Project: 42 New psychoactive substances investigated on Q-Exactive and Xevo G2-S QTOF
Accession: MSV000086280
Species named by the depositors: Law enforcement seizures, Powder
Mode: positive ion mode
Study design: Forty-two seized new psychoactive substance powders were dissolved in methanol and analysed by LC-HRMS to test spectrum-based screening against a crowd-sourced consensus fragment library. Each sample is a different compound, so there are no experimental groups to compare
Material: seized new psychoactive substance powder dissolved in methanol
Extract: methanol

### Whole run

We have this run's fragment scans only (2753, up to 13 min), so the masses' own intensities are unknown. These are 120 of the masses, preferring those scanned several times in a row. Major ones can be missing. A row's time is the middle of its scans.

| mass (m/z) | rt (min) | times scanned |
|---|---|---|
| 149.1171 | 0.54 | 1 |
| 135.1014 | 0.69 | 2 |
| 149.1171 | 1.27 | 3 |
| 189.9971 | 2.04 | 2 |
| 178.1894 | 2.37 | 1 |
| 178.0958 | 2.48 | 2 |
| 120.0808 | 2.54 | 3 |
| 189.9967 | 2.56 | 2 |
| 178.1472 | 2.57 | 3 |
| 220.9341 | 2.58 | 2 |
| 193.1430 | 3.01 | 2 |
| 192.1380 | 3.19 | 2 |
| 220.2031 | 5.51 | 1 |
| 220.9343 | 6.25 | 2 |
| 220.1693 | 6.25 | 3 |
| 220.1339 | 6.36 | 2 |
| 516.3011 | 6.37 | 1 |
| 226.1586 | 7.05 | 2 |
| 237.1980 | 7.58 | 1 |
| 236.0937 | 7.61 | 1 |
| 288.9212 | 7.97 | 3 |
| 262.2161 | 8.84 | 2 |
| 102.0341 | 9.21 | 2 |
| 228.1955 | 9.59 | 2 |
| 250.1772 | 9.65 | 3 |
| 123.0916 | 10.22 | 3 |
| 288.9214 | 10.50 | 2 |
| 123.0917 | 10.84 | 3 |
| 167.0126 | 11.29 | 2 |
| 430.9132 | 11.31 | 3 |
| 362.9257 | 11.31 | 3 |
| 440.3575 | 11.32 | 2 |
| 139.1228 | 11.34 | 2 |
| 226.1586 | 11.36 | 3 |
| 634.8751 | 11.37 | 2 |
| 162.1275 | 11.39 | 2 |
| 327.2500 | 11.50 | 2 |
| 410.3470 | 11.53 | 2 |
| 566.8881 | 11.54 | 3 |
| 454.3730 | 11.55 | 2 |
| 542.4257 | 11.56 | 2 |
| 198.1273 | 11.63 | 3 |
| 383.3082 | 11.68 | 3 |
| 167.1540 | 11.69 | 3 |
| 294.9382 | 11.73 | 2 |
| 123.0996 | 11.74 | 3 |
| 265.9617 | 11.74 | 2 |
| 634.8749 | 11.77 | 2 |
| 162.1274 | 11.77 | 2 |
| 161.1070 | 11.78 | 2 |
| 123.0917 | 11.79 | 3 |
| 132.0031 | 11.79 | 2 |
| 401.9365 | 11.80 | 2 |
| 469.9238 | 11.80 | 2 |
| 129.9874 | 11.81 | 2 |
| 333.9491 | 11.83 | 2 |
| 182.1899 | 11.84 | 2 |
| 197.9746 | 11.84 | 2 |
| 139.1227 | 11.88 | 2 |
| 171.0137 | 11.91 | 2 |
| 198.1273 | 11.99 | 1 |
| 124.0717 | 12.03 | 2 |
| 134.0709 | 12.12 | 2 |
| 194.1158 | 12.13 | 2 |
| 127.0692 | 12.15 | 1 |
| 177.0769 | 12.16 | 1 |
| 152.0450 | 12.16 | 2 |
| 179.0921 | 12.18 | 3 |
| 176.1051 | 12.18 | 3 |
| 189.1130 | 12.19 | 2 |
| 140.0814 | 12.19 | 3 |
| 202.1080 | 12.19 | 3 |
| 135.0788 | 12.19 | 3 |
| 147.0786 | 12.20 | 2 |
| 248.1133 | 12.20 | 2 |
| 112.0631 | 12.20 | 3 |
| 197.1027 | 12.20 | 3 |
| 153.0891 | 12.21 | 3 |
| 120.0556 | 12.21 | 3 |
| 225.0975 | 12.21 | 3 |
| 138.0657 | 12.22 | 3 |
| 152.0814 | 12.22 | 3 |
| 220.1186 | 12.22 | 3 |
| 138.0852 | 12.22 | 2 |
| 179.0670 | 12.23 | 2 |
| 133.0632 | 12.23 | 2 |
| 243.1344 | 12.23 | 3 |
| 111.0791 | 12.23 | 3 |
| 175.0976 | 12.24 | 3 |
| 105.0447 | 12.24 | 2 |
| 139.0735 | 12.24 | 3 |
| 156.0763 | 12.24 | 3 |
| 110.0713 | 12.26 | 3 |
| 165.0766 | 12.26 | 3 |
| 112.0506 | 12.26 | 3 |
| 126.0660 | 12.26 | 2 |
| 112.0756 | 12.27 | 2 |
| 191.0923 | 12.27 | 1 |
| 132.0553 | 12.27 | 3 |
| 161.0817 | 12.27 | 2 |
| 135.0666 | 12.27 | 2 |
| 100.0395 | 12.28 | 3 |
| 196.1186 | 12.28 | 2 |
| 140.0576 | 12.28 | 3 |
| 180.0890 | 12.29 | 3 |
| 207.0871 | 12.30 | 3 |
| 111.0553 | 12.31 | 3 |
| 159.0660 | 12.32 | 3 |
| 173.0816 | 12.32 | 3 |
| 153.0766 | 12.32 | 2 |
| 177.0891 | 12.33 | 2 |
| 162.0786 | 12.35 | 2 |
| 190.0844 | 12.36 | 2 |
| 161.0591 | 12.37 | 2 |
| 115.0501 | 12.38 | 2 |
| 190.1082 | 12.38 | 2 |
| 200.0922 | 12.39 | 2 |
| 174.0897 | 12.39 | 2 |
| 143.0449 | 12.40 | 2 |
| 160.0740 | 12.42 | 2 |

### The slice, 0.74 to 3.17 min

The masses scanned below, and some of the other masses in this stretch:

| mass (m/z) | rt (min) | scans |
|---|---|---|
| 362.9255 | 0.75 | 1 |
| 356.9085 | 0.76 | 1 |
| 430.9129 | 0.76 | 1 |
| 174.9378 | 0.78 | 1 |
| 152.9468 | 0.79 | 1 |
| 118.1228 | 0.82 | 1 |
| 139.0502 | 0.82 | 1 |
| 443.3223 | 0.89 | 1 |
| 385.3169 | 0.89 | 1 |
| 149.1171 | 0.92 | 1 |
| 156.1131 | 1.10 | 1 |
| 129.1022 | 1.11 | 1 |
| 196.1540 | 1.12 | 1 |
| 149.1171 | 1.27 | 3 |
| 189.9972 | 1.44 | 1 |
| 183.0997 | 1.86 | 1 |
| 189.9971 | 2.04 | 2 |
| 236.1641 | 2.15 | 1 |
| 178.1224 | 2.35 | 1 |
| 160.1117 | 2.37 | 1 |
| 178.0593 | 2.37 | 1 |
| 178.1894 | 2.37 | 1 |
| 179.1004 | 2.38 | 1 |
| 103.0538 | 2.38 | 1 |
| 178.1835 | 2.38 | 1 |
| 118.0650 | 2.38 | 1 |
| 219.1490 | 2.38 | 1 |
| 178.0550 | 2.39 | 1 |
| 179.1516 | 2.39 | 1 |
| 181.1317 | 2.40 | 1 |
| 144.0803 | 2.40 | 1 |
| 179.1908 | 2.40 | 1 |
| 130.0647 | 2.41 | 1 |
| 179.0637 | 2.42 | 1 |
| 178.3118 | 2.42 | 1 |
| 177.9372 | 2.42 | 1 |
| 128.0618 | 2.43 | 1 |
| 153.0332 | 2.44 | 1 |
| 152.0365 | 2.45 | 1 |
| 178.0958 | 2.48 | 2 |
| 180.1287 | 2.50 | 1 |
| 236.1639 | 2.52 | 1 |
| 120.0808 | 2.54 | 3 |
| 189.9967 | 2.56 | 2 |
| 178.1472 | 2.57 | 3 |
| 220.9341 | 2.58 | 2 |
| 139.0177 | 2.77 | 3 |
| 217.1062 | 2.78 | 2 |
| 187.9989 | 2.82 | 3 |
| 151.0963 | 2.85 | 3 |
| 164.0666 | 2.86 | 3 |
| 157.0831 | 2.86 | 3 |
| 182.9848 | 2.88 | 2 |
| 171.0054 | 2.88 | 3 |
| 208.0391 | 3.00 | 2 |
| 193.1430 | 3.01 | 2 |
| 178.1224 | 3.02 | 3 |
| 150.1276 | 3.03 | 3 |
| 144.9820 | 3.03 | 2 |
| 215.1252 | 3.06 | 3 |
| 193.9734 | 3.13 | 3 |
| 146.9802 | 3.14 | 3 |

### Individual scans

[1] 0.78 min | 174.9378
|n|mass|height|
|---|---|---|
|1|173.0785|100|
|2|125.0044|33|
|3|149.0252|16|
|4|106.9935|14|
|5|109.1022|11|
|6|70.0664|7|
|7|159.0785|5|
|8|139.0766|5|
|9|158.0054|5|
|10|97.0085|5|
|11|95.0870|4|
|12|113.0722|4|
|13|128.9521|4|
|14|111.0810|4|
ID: No confident match or formula.

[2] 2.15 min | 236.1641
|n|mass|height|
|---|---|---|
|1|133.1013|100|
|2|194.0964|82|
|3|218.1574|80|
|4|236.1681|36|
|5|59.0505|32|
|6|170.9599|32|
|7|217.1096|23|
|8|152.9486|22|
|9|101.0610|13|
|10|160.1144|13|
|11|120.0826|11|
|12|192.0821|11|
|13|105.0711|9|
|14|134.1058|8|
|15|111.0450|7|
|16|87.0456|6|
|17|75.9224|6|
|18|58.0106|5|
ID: Best ion formula, uncertain: C14H22NO2+.

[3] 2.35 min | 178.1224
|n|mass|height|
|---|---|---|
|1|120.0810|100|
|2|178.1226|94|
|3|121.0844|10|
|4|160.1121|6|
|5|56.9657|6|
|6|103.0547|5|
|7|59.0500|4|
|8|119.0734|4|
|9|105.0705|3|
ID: Composition C11H16NO+; not identified further.
Fragment ions: 59.0500 C3H7O+ (loss of C8H9N); 103.0547 C8H7+ (loss of C3H9NO); 120.0810 C8H10N+ (loss of C3H6O); 160.1121 C11H14N+ (loss of H2O); 178.1226 precursor

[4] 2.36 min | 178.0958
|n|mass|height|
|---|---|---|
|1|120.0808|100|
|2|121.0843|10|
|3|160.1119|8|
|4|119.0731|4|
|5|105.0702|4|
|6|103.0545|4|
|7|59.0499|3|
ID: Candidate ion formulas, none certain: C9H12N3O+, score 0.24.

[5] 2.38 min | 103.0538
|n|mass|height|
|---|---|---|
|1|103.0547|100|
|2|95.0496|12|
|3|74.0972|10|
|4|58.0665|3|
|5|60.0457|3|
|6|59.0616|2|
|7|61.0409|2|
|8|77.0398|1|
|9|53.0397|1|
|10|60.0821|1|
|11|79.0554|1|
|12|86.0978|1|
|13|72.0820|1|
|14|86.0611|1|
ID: Best ion formula, uncertain: C8H7+. Another ion of the same compound would help confirm this.

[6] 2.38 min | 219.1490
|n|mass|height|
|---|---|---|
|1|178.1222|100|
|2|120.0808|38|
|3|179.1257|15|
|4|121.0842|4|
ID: Composition C13H19N2O+; not identified further.
Fragment ions: 120.0808 C8H10N+ (loss of C5H9NO); 178.1222 C11H16NO+ (loss of C2H3N)

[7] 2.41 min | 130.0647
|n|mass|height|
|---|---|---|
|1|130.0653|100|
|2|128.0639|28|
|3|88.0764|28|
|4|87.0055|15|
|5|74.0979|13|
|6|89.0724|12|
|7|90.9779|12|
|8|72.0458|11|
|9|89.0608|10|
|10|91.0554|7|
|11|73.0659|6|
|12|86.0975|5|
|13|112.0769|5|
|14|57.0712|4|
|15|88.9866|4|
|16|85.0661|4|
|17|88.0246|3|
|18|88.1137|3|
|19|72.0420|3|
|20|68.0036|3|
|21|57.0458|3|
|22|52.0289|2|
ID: Best ion formula, uncertain: C9H8N+.

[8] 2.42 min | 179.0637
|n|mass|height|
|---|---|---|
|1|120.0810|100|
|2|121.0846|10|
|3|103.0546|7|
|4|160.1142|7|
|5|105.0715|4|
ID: Likely formula C9H10N2S ([M+H]+, ion C9H11N2S+).
Fragment ions: 103.0546 C8H7+ (loss of CH4N2S); 105.0715 C8H9+ (loss of CH2N2S); 120.0810 C8H10N+ (loss of CHNS)

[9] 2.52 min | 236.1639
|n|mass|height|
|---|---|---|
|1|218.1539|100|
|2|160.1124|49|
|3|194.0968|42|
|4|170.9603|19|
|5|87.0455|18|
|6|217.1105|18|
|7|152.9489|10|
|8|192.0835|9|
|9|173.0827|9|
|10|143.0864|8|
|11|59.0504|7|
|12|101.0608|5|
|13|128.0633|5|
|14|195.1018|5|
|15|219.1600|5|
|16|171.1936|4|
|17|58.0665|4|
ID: Composition C14H22NO2+; not identified further.
Fragment ions: 59.0504 C3H7O+ (loss of C11H15NO); 87.0455 C4H7O2+ (loss of C10H15N); 101.0608 C5H9O2+ (loss of C9H13N); 143.0864 C11H11+; 160.1124 C11H14N+ (loss of C3H8O2); 218.1539 C14H20NO+ (loss of H2O)

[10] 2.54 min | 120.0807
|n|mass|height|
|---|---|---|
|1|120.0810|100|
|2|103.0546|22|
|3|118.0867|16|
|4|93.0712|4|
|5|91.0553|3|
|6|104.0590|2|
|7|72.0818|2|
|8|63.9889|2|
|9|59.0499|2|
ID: Composition C8H10N+; not identified further.
Fragment ions: 91.0553 C7H7+ (loss of CH3N); 93.0712 C7H9+ (loss of HCN); 103.0546 C8H7+ (loss of NH3); 120.0810 precursor

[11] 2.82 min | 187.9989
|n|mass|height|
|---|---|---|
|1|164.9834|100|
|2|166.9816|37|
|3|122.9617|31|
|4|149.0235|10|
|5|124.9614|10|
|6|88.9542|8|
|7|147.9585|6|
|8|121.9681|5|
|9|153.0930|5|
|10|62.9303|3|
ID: Reads as inorganic or metal-containing ion.

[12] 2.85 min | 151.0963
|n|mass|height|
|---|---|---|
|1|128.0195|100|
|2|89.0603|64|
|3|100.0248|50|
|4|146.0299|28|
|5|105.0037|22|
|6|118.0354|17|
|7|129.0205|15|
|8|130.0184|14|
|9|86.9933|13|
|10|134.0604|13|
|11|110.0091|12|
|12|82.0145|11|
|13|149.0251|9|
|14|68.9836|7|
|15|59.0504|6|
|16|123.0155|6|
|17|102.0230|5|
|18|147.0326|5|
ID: Composition C6H15O4+; not identified further. Some main peaks are unassigned, so the spectrum may be mixed.

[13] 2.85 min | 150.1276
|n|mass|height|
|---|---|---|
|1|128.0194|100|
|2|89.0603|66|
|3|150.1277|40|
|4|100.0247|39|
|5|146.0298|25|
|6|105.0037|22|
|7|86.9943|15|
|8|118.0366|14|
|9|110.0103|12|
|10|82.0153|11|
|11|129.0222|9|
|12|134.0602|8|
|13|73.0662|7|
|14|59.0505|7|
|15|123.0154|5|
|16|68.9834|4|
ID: No confident match or formula.

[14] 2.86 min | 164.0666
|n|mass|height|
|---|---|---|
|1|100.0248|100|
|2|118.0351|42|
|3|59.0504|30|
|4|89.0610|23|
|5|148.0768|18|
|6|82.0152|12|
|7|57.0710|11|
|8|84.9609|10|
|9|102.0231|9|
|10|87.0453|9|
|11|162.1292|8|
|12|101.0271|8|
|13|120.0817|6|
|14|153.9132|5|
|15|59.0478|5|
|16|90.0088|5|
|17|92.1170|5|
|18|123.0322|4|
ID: Reads as magnesium adduct ion (MgC6H10N3O+). This scan alone may not settle the call.

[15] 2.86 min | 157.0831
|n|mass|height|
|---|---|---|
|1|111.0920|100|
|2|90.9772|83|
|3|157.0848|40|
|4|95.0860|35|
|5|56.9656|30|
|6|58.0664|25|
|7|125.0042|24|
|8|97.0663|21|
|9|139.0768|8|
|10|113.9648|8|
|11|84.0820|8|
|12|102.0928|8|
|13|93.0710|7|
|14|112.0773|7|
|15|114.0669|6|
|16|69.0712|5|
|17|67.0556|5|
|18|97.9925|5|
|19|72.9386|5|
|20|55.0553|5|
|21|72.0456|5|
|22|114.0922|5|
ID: Unknown.

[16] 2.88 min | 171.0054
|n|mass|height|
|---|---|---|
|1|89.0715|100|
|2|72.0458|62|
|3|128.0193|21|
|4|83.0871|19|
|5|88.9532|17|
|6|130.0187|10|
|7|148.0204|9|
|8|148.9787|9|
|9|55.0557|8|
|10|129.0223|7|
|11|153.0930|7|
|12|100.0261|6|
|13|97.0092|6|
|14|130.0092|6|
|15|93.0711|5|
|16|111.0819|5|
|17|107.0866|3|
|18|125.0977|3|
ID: Unassigned.

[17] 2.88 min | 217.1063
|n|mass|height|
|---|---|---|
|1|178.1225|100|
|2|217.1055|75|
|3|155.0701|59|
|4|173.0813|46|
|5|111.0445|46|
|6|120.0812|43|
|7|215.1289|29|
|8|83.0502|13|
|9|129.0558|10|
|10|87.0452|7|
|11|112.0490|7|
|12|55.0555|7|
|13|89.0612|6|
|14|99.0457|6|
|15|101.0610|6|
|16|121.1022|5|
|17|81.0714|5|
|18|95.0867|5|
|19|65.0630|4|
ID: Small ions: 120.0812 C8H10N+, 89.0612 C4H9O2+, 87.0452 C4H7O2+, 55.0555 C4H7+. Commonly read as 120.0812 (phenylalanine immonium), though other structures fit. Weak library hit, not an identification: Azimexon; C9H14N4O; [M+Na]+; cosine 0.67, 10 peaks.

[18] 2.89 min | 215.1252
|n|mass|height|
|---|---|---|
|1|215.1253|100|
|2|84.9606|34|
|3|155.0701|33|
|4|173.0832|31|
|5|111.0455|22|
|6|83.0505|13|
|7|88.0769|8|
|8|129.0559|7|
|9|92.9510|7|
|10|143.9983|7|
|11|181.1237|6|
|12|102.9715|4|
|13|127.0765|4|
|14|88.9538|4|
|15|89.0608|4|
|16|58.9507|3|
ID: Small ions: 89.0608 C4H9O2+.

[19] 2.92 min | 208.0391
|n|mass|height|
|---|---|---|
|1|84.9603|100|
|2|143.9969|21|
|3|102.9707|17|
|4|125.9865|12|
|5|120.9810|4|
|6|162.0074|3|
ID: Reads as calcium adduct ion (CaC7H10N3O2+).

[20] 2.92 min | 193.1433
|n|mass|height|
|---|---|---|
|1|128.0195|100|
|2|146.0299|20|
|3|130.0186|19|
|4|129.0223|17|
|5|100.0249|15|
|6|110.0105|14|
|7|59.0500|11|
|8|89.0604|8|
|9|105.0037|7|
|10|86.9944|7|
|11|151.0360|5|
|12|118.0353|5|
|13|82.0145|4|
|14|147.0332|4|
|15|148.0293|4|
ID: Small ions: 89.0604 C4H9O2+, 59.0500 C3H7O+.

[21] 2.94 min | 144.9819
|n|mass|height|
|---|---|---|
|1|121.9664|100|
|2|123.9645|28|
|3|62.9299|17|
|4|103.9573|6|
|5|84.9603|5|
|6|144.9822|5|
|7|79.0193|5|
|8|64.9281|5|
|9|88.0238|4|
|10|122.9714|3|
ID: Reads as inorganic or metal-containing ion.

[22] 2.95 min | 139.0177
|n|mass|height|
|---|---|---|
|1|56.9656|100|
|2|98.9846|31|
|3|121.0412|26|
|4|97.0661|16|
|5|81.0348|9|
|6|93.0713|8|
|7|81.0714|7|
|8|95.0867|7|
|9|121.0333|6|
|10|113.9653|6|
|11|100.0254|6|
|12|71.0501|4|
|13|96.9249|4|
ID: Reads as calcium adduct ion (CaC4H7N2O+). This scan alone may not settle the call.

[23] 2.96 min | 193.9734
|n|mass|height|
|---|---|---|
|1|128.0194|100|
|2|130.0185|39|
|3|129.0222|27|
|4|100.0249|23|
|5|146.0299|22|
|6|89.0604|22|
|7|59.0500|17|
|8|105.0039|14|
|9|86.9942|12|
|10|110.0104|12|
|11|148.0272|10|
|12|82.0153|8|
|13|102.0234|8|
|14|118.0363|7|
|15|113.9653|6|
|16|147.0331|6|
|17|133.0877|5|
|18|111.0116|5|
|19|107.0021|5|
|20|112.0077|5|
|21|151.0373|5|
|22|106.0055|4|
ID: Not annotated.

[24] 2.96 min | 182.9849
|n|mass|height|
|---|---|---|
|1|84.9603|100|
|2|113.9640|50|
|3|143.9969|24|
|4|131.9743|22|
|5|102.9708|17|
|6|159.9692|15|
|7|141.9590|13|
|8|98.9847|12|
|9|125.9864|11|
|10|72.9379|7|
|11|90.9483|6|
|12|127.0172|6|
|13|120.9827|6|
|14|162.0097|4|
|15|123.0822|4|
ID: Reads as inorganic or metal-containing ion.

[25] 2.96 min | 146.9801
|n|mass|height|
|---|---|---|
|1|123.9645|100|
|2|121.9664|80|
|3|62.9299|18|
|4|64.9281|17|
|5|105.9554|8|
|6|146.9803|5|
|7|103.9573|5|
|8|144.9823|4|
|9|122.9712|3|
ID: Reads as inorganic or metal-containing ion.

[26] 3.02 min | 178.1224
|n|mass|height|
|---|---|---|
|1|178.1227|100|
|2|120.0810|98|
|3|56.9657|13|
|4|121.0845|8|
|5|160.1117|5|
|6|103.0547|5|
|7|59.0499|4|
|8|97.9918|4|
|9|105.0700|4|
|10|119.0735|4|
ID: Likely 5-methyl-2-phenylmorpholine, CC1COC(c2ccccc2)CN1 (C11H15NO, [M+H]+).
Chance of each structure for C11H15NO [M+H]+: 5-methyl-2-phenylmorpholine, CC1COC(c2ccccc2)CN1 72%; other 28%
Fragment ions: 59.0499 C3H7O+ (loss of C8H9N); 103.0547 C8H7+ (loss of C3H9NO); 120.0810 C8H10N+ (loss of C3H6O); 160.1117 C11H14N+ (loss of H2O); 178.1227 precursor

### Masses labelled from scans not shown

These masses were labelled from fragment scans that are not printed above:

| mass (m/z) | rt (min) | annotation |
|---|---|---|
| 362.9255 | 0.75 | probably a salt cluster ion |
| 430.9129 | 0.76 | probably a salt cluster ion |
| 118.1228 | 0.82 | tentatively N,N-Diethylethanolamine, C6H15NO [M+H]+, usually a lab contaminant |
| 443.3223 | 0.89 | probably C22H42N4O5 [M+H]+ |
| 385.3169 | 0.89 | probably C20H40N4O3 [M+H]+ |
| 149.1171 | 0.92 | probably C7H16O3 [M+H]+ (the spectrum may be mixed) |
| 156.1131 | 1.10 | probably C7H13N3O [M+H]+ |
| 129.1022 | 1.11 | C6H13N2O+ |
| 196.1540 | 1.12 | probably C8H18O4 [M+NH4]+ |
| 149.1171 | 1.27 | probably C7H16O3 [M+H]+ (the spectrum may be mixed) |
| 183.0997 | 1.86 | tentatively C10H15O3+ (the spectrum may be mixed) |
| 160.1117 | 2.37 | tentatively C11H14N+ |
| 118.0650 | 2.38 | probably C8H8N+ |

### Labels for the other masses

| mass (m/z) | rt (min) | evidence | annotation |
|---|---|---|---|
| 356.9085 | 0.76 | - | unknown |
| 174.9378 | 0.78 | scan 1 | unknown |
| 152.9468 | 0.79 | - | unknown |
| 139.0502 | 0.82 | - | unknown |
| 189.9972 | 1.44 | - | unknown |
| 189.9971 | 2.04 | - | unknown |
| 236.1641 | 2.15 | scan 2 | tentatively C14H22NO2+ |
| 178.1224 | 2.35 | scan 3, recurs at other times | C11H16NO+ (perhaps background, or a peak's tail) |
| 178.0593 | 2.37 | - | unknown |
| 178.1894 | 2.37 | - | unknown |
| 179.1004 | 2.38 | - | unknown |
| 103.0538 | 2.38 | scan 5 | tentatively C8H7+ |
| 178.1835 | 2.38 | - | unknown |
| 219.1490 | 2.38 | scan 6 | C13H19N2O+ |
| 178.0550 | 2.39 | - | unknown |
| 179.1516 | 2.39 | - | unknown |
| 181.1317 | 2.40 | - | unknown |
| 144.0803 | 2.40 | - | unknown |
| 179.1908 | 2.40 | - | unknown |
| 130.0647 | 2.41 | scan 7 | tentatively C9H8N+ |
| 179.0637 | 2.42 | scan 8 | probably C9H10N2S [M+H]+ |
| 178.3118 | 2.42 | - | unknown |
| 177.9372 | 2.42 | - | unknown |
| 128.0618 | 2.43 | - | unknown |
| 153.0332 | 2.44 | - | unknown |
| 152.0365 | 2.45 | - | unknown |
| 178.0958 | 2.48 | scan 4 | unknown |
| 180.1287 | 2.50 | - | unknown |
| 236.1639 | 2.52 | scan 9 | C14H22NO2+ |
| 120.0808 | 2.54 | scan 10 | C8H10N+ |
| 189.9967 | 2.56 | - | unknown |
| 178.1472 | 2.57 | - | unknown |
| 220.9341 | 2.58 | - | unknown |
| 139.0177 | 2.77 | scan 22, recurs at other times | probably a calcium adduct ion (perhaps background, or a peak's tail) |
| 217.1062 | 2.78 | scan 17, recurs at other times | unknown (perhaps background, or a peak's tail) |
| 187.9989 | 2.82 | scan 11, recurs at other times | probably an inorganic or metal-containing ion (perhaps background, or a peak's tail) |
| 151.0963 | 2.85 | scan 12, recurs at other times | probably C6H15O4+ (the spectrum may be mixed) (perhaps background, or a peak's tail) |
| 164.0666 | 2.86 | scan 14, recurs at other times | probably a magnesium adduct ion (perhaps background, or a peak's tail) |
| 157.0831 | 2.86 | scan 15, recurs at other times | unknown (perhaps background, or a peak's tail) |
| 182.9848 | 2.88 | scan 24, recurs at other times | probably an inorganic or metal-containing ion (perhaps background, or a peak's tail) |
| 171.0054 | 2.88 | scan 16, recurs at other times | unknown (perhaps background, or a peak's tail) |
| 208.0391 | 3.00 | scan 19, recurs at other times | probably a calcium adduct ion (perhaps background, or a peak's tail) |
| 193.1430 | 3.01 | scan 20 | unknown |
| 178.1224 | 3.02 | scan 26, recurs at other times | likely 5-methyl-2-phenylmorpholine, C11H15NO [M+H]+ (perhaps background, or a peak's tail) |
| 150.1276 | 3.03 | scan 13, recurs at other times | unknown (perhaps background, or a peak's tail) |
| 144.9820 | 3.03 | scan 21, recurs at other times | probably an inorganic or metal-containing ion (perhaps background, or a peak's tail) |
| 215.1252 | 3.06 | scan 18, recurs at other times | unknown (perhaps background, or a peak's tail) |
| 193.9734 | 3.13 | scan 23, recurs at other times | unknown (perhaps background, or a peak's tail) |
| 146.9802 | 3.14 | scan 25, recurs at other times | probably an inorganic or metal-containing ion (perhaps background, or a peak's tail) |